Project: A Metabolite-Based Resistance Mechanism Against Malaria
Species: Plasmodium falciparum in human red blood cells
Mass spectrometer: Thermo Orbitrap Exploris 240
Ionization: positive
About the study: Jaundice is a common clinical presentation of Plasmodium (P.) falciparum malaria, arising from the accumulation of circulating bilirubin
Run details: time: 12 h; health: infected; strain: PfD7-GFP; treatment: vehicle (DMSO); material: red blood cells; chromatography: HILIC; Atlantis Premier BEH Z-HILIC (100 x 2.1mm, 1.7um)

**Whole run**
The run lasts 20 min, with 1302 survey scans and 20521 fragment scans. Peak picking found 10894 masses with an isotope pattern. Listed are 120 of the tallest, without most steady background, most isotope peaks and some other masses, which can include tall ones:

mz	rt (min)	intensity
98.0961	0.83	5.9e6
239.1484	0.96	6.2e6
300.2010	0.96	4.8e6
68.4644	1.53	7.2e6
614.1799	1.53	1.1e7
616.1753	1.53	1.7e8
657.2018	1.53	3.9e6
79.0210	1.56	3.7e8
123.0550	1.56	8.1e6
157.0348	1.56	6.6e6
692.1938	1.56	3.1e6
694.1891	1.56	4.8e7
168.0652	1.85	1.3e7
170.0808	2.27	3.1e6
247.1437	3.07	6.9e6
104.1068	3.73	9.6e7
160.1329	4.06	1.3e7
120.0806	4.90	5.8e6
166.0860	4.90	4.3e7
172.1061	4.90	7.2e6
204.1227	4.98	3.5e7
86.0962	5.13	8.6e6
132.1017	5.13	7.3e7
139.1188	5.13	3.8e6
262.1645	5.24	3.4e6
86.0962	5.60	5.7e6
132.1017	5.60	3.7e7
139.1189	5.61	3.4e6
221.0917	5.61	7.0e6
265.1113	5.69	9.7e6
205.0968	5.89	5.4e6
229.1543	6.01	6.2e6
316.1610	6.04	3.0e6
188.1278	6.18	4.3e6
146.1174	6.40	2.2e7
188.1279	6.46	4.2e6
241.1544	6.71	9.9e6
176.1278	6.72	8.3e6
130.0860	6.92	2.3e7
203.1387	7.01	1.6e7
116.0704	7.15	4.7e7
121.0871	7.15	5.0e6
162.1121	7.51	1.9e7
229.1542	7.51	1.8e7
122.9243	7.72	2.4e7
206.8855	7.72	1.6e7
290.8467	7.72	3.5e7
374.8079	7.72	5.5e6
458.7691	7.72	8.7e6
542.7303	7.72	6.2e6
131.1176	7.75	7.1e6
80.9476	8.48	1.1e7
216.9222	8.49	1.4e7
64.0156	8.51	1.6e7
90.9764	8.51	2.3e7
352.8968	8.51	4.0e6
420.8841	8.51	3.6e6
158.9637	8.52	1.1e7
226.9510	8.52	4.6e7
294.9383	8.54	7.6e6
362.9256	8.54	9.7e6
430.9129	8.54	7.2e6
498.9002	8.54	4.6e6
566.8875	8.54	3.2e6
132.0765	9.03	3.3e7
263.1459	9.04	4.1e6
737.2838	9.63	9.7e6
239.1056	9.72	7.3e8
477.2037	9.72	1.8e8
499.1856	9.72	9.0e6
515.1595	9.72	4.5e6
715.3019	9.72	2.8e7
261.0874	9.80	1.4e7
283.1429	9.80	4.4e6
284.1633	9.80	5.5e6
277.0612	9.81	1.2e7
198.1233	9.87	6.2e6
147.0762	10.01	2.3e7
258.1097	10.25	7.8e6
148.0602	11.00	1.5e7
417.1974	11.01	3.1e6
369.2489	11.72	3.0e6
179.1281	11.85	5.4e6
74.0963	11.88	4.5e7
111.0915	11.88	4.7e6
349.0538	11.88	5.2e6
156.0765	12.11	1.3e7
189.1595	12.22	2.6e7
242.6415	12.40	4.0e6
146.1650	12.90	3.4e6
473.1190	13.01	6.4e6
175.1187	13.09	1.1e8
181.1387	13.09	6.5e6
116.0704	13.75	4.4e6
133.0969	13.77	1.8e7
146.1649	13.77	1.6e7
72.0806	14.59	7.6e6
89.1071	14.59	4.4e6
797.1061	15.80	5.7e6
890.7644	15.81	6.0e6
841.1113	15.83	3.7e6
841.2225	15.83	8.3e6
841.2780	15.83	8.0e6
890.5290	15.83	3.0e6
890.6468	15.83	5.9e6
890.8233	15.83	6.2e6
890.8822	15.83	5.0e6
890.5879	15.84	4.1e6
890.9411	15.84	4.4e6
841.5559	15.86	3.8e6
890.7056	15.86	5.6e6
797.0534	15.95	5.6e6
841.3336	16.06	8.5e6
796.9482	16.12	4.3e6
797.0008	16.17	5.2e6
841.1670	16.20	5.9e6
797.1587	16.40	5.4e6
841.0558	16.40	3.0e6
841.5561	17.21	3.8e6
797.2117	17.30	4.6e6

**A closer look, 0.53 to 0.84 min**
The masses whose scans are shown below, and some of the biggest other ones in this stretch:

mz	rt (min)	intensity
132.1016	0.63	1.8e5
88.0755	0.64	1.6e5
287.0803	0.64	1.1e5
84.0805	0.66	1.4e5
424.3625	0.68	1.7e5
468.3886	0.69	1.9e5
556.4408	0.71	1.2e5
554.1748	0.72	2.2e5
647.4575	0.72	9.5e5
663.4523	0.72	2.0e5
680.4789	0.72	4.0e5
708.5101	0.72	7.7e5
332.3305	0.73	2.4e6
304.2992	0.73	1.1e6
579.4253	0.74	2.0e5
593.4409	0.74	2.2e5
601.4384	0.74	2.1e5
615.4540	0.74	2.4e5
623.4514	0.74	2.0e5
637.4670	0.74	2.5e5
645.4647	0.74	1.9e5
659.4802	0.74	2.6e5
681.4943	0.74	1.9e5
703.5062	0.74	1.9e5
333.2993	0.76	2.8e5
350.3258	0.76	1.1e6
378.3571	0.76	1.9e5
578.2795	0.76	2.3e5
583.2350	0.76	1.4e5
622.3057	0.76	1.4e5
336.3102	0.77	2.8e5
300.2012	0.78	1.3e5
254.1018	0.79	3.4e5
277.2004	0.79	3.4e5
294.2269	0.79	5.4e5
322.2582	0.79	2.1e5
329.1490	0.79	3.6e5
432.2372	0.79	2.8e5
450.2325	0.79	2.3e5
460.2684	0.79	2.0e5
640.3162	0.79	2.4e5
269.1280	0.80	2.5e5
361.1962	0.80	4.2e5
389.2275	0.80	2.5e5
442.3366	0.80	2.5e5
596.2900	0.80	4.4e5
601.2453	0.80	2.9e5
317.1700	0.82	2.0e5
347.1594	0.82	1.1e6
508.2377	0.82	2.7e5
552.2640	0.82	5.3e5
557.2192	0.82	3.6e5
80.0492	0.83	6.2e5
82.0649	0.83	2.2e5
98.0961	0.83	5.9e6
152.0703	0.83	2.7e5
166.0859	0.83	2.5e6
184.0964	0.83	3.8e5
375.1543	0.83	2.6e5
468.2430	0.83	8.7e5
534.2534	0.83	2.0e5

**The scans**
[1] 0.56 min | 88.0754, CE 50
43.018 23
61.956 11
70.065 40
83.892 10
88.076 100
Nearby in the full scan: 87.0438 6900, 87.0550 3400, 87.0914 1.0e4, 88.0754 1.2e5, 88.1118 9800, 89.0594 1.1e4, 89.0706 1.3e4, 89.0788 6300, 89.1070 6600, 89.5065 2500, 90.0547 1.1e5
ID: Best ion formula, uncertain: C4H10NO+. Estimated probability 0.80.
Candidates for C4H9NO [M+H]+, with the chance of each:
- 2-(1-Aziridinyl)ethanol, OCCN1CC1, p=0.24
- none of these, p=0.76
Peaks:
- 88.076 = precursor
- 70.065 = C4H8N+ (loss of H2O)
- 43.018 = C2H3O+ (loss of C2H7N)

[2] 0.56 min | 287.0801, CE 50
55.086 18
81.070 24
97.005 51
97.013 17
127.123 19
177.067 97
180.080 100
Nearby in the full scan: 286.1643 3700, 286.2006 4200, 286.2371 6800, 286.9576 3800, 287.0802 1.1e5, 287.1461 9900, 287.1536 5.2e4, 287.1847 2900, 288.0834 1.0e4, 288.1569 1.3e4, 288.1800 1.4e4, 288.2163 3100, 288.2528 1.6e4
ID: Likely formula C9H20O6P2 ([M+H]+, ion C9H21O6P2+). Estimated probability 0.72.
Candidates for C9H20O6P2 [M+H]+, with the chance of each:
- CCC1(COP(C)(=O)OC)COP(C)(=O)OC1, p=0.39
- none of these, p=0.61
Peaks:
- 177.067 = C7H14O3P+
- 97.005 = CH6O3P+
- 81.070 = C6H9+

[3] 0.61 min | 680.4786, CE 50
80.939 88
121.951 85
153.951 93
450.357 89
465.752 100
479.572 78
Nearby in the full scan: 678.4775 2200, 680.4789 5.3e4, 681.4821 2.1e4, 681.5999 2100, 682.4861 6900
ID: The ion is C42H67NO4P+. This scan alone may not settle the call. Much of the strong signal is not assigned to this ion.

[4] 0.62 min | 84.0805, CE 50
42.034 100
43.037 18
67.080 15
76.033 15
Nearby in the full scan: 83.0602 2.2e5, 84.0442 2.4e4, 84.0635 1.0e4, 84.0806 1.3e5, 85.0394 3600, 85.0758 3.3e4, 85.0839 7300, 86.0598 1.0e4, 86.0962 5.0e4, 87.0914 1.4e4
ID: The ion is C5H10N+. Possibly formed in the source. Estimated probability 0.99.
Peaks:
- 42.034 = C2H4N+ (loss of C3H6)

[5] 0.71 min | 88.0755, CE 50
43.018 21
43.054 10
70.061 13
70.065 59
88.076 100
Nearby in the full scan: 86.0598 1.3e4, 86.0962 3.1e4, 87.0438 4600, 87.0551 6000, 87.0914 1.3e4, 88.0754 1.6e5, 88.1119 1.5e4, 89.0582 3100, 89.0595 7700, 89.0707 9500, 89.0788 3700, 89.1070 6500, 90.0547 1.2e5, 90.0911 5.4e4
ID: Likely formula C4H9NO ([M+H]+, ion C4H10NO+). Estimated probability 0.95.
Candidates for C4H9NO [M+H]+, with the chance of each:
- Dimethylacetamide, CC(=O)N(C)C, p=0.12
- 2-(1-Aziridinyl)ethanol, OCCN1CC1, p=0.09
- 3-aminobutan-2-one, CC(=O)C(C)N, p=0.04
- pyrrolidin-3-ol, OC1CCNC1, p=0.03
- none of these, p=0.72
Peaks:
- 88.076 = precursor
- 70.065 = C4H8N+ (loss of H2O)
- 43.054 = C3H7+ (loss of CH3NO)
- 43.018 = C2H3O+ (loss of C2H7N)

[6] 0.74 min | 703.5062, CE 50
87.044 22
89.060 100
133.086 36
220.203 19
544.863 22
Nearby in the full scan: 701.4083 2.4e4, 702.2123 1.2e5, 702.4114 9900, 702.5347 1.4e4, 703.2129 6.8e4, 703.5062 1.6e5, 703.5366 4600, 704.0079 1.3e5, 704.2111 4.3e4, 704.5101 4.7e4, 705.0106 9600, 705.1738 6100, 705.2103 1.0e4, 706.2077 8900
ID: Small ions: 133.086 C6H13O3+, 89.060 C4H9O2+, 87.044 C4H7O2+.

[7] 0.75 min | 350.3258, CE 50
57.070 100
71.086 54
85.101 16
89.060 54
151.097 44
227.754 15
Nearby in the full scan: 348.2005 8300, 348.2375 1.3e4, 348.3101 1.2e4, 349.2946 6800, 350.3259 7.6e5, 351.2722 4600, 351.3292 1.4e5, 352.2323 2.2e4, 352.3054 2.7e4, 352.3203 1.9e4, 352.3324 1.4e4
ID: Tentatively 2-[2-(2-tridecoxyethoxy)ethoxy]ethanol, CCCCCCCCCCCCCOCCOCCOCCO or a related isomer (C19H40O4, [M+NH4]+). Estimated probability 0.56. Class: Organooxygen compounds.
Peaks:
- 151.097 = C6H15O4+
- 85.101 = C6H13+
- 71.086 = C5H11+
- 57.070 = C4H9+

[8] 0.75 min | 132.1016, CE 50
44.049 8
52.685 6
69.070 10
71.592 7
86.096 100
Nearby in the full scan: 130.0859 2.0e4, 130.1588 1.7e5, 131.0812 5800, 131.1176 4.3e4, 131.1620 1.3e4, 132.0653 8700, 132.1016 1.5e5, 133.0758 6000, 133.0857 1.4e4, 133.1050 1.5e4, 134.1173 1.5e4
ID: [M+H]+ of C6H13NO2; probably Leucine, CC(C)CC(N)C(=O)O or a near isomer. Estimated probability 0.82. Class: Carboxylic acids and derivatives.
Peaks:
- 86.096 = C5H12N+ (loss of CH2O2)
- 69.070 = C5H9+ (loss of CH5NO2)
- 44.049 = C2H6N+ (loss of C4H8O2)

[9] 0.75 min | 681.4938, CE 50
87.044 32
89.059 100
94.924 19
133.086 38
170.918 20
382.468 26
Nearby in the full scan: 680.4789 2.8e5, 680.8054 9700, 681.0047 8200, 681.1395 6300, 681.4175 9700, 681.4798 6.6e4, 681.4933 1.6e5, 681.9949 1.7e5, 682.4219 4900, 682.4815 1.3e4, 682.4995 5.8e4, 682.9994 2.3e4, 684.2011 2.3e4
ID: Small ions: 89.059 C4H9O2+, 87.044 C4H7O2+.

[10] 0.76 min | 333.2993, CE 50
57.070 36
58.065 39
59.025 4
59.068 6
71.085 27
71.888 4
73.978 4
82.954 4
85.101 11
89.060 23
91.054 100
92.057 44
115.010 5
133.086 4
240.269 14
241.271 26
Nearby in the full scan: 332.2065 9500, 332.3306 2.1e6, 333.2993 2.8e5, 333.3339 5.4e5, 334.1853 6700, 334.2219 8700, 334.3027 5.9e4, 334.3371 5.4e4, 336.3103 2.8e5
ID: Tentatively 2-[2-(2-tridecoxyethoxy)ethoxy]ethanol, CCCCCCCCCCCCCOCCOCCOCCO or a related isomer (C19H40O4, [M+H]+). Estimated probability 0.52. The spectrum may be mixed.
Peaks:
- 91.054 = C7H7+
- 85.101 = C6H13+
- 71.085 = C5H11+
- 57.070 = C4H9+

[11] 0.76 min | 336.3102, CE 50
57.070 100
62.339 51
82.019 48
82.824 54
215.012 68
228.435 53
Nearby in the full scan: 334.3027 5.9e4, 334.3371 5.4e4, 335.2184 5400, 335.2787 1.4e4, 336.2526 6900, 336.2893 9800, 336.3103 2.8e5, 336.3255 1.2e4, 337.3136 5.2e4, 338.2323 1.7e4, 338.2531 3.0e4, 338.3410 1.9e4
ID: The ion is C18H42NO4+. This scan alone may not settle the call. Much of the strong signal is not assigned to this ion.

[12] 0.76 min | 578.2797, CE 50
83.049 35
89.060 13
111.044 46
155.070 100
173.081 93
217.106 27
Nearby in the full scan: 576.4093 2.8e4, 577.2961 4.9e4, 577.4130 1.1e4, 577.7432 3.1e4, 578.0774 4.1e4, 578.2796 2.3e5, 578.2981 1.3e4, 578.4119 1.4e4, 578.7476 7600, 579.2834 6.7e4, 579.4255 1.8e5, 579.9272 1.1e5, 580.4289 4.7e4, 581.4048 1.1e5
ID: Likely formula C26H40O13 ([M+NH4]+, ion C26H44NO13+). Estimated probability 0.92. Class: Carboxylic acids and derivatives.
Peaks:
- 217.106 = C10H17O5+
- 173.081 = C8H13O4+
- 155.070 = C8H11O3+
- 111.044 = C6H7O2+
- 89.060 = C4H9O2+
- 83.049 = C5H7O+

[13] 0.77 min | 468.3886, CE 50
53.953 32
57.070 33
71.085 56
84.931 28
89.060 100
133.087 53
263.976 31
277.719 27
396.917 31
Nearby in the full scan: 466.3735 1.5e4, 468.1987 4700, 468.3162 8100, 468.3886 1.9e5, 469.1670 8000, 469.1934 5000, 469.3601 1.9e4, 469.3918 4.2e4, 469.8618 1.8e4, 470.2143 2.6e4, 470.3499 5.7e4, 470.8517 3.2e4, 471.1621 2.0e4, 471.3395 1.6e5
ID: Tentatively Hexaethylene glycol monododecyl ether, CCCCCCCCCCCCOCCOCCOCCOCCOCCOCCO or a related isomer (C24H50O7, [M+NH4]+). Estimated probability 0.55. Class: Organooxygen compounds.
Peaks:
- 71.085 = C5H11+
- 57.070 = C4H9+

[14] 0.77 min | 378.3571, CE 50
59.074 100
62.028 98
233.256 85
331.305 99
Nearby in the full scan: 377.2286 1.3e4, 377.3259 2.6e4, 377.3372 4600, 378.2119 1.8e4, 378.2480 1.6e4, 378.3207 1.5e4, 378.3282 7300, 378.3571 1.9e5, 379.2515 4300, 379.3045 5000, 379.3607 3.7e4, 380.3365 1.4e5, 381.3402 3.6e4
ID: The ion is C21H48NO4+. This scan alone may not settle the call. Much of the strong signal is not assigned to this ion.

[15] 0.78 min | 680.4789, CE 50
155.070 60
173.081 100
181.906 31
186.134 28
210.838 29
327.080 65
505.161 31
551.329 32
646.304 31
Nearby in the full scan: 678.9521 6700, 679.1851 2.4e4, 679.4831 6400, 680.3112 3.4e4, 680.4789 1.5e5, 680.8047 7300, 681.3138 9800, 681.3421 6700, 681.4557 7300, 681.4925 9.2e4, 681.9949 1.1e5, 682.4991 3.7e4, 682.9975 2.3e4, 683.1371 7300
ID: The ion is C42H67NO4P+. This scan alone may not settle the call.

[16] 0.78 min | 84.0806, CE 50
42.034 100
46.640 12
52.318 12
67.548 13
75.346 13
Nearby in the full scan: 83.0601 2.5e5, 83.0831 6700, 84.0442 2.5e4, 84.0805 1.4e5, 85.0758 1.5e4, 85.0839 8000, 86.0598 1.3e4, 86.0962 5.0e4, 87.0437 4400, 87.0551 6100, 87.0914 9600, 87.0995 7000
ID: Likely formula C5H9N ([M+H]+, ion C5H10N+). This scan alone may not settle the call. Estimated probability 0.78.
Candidates for C5H9N [M+H]+, with the chance of each:
- Pentanenitrile, CCCCC#N, p=0.13
- Isovaleronitrile, CC(C)CC#N, p=0.03
- none of these, p=0.84
Peaks:
- 42.034 = C2H4N+ (loss of C3H6)

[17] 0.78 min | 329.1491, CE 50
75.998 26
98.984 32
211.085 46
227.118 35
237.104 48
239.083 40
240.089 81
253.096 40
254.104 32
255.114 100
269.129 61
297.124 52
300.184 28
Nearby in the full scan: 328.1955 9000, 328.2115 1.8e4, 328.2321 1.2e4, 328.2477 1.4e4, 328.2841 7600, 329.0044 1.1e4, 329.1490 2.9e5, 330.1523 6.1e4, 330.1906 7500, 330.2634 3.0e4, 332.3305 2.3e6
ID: Likely formula C18H20N2O4 ([M+H]+, ion C18H21N2O4+).

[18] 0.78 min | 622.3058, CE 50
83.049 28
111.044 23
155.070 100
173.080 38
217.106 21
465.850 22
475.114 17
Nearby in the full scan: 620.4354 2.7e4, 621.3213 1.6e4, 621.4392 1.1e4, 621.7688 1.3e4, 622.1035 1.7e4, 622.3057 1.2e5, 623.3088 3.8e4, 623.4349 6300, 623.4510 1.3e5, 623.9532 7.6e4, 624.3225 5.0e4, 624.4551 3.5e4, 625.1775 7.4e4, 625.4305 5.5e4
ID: Best ion formula, uncertain: C28H48NO14+. Another ion of the same compound would help confirm this. Estimated probability 0.78.
Peaks:
- 217.106 = C10H17O5+
- 173.080 = C8H13O4+
- 155.070 = C8H11O3+
- 111.044 = C6H7O2+
- 83.049 = C5H7O+

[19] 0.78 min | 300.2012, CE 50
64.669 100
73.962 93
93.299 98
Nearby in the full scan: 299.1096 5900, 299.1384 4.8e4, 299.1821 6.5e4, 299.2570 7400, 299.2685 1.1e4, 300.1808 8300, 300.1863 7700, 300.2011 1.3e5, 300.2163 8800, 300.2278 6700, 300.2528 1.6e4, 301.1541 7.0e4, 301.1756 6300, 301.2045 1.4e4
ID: Best ion formula, uncertain: C12H30NO7+. This scan alone may not settle the call. Much of the strong signal is not assigned to this ion.

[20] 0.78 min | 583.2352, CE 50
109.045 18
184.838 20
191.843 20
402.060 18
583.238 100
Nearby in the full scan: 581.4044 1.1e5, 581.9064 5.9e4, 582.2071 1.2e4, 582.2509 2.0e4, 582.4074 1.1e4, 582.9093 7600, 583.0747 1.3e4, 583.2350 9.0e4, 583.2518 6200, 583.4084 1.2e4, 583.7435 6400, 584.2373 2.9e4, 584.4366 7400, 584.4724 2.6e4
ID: Comes out with scan 12, and the two masses fit one molecule, C26H40O13, as [M+NH4]+ there and [M+Na]+ here. The ion is then C26H40NaO13+.

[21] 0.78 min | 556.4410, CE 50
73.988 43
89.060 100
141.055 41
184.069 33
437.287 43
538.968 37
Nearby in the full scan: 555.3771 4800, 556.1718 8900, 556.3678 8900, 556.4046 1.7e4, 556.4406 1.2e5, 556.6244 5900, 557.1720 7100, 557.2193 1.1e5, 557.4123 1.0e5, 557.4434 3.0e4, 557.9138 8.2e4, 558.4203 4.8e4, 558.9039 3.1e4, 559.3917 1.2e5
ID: Best ion formula, uncertain: C28H62NO9+. Estimated probability 0.56.
Peaks:
- 141.055 = C7H9O3+
- 89.060 = C4H9O2+

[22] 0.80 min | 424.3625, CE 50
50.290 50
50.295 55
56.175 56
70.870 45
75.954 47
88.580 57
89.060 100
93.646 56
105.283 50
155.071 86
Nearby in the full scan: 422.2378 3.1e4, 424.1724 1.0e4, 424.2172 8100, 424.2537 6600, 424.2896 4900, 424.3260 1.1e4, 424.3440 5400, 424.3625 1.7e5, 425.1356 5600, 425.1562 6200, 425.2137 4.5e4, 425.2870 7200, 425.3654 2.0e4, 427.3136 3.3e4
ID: The ion is C22H50NO6+. This scan alone may not settle the call. Much of the strong signal is not assigned to this ion.

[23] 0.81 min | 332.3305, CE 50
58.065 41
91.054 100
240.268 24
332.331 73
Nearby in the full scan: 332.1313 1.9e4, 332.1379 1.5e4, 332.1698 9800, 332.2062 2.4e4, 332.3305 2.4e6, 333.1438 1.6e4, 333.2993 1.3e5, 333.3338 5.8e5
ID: Benzyl-dimethyl-tetradecylammonium, CCCCCCCCCCCCCC[N+](C)(C)Cc1ccccc1 or a close isomer (C23H42N, [M]+). Estimated probability 0.97. Class: Benzene and substituted derivatives.
Peaks:
- 332.331 = precursor
- 240.268 = C16H34N+ (loss of C7H8)
- 91.054 = C7H7+
- 58.065 = C3H8N+

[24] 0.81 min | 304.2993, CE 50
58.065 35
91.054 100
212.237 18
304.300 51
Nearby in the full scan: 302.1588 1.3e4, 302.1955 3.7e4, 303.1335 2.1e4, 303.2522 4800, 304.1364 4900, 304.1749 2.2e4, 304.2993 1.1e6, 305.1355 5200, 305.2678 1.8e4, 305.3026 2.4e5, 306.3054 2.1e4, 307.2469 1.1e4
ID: Benzododecinium, CCCCCCCCCCCC[N+](C)(C)Cc1ccccc1 or a close isomer (C21H38N, [M]+). Estimated probability 0.97. Class: Benzene and substituted derivatives.
Peaks:
- 304.300 = precursor
- 212.237 = C14H30N+ (loss of C7H8)
- 91.054 = C7H7+
- 58.065 = C3H8N+

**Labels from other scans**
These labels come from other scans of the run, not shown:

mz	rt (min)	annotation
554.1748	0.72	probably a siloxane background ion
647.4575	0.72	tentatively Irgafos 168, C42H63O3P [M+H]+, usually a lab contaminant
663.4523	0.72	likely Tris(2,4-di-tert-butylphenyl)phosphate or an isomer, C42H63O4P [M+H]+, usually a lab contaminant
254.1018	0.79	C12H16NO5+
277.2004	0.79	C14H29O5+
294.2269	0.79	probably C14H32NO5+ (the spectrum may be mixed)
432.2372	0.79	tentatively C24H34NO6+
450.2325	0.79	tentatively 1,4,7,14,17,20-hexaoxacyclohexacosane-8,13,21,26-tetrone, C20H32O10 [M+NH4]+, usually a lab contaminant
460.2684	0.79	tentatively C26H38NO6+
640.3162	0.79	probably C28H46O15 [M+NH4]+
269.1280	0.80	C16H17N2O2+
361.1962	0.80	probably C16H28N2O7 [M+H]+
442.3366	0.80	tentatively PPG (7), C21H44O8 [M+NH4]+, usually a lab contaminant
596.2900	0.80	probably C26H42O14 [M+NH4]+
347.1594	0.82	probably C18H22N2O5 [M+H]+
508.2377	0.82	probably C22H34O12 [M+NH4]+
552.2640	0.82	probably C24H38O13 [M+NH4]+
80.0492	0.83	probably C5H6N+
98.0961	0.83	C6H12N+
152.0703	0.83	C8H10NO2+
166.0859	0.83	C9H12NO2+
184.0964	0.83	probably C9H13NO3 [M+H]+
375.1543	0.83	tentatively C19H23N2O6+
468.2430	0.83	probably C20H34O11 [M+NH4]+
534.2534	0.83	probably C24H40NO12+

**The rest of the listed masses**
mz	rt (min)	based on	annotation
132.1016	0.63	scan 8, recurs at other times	likely Leucine or an isomer, C6H13NO2 [M+H]+ (perhaps background, or a peak's tail)
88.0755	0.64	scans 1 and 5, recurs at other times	probably C4H9NO [M+H]+ (perhaps background, or a peak's tail)
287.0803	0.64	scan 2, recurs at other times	probably C9H20O6P2 [M+H]+ (perhaps background, or a peak's tail)
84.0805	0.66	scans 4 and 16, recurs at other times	probably C5H9N [M+H]+ (perhaps background, or a peak's tail)
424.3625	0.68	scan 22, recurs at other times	probably C22H50NO6+ (the spectrum may be mixed) (perhaps background, or a peak's tail)
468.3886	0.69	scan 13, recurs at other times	tentatively Hexaethylene glycol monododecyl ether or an isomer, C24H50O7 [M+NH4]+, usually a lab contaminant (perhaps background, or a peak's tail)
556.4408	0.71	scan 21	tentatively C28H62NO9+
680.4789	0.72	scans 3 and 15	probably C42H67NO4P+ (the spectrum may be mixed)
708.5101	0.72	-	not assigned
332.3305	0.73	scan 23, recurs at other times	Benzyl-dimethyl-tetradecylammonium or an isomer, C23H42N [M]+, usually a lab contaminant (perhaps background, or a peak's tail)
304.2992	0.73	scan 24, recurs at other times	Benzododecinium or an isomer, C21H38N [M]+, usually a lab contaminant (perhaps background, or a peak's tail)
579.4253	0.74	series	likely an ethoxylated polymer, one of a series 44.026 Da apart in neutral mass
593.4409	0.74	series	likely an ethoxylated polymer, one of a series 44.026 Da apart in neutral mass
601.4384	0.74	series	likely an ethoxylated polymer, one of a series 44.026 Da apart in neutral mass
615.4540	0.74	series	likely an ethoxylated polymer, one of a series 44.026 Da apart in neutral mass
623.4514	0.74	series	likely an ethoxylated polymer, one of a series 44.026 Da apart in neutral mass
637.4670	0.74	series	likely an ethoxylated polymer, one of a series 44.026 Da apart in neutral mass
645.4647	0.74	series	likely an ethoxylated polymer, one of a series 44.026 Da apart in neutral mass
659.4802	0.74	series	likely an ethoxylated polymer, one of a series 44.026 Da apart in neutral mass
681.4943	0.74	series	likely an ethoxylated polymer, one of a series 44.026 Da apart in neutral mass
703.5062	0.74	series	likely an ethoxylated polymer, one of a series 44.026 Da apart in neutral mass
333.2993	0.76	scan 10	tentatively 2-[2-(2-tridecoxyethoxy)ethoxy]ethanol or an isomer, C19H40O4 [M+H]+ (the spectrum may be mixed), usually a lab contaminant
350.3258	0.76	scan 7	tentatively 2-[2-(2-tridecoxyethoxy)ethoxy]ethanol or an isomer, C19H40O4 [M+NH4]+, usually a lab contaminant
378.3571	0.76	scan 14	probably C21H48NO4+ (the spectrum may be mixed)
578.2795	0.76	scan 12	probably C26H40O13 [M+NH4]+
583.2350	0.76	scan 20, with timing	probably [M+Na]+ of the molecule that gives 578.2795 (C26H40O13)
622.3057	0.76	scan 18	tentatively C28H48NO14+
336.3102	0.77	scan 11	probably C18H42NO4+ (the spectrum may be mixed)
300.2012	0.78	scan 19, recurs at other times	tentatively C12H30NO7+ (the spectrum may be mixed) (perhaps background, or a peak's tail)
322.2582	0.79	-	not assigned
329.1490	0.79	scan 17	probably C18H20N2O4 [M+H]+
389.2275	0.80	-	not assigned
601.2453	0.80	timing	probably [M+Na]+ of the molecule that gives 596.2900 (C26H42O14)
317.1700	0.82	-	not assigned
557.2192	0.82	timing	probably [M+Na]+ of the molecule that gives 552.2640 (C24H38O13)
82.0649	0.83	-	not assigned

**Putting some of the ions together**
- At 0.76 min, 2 masses probably come from one molecule, C26H40O13: 578.2795 [M+NH4]+ and 583.2350 [M+Na]+.
- At 0.80 min, 2 masses probably come from one molecule, C26H42O14: 596.2900 [M+NH4]+ and 601.2453 [M+Na]+.
- At 0.82 min, 2 masses probably come from one molecule, C24H38O13: 552.2640 [M+NH4]+ and 557.2192 [M+Na]+.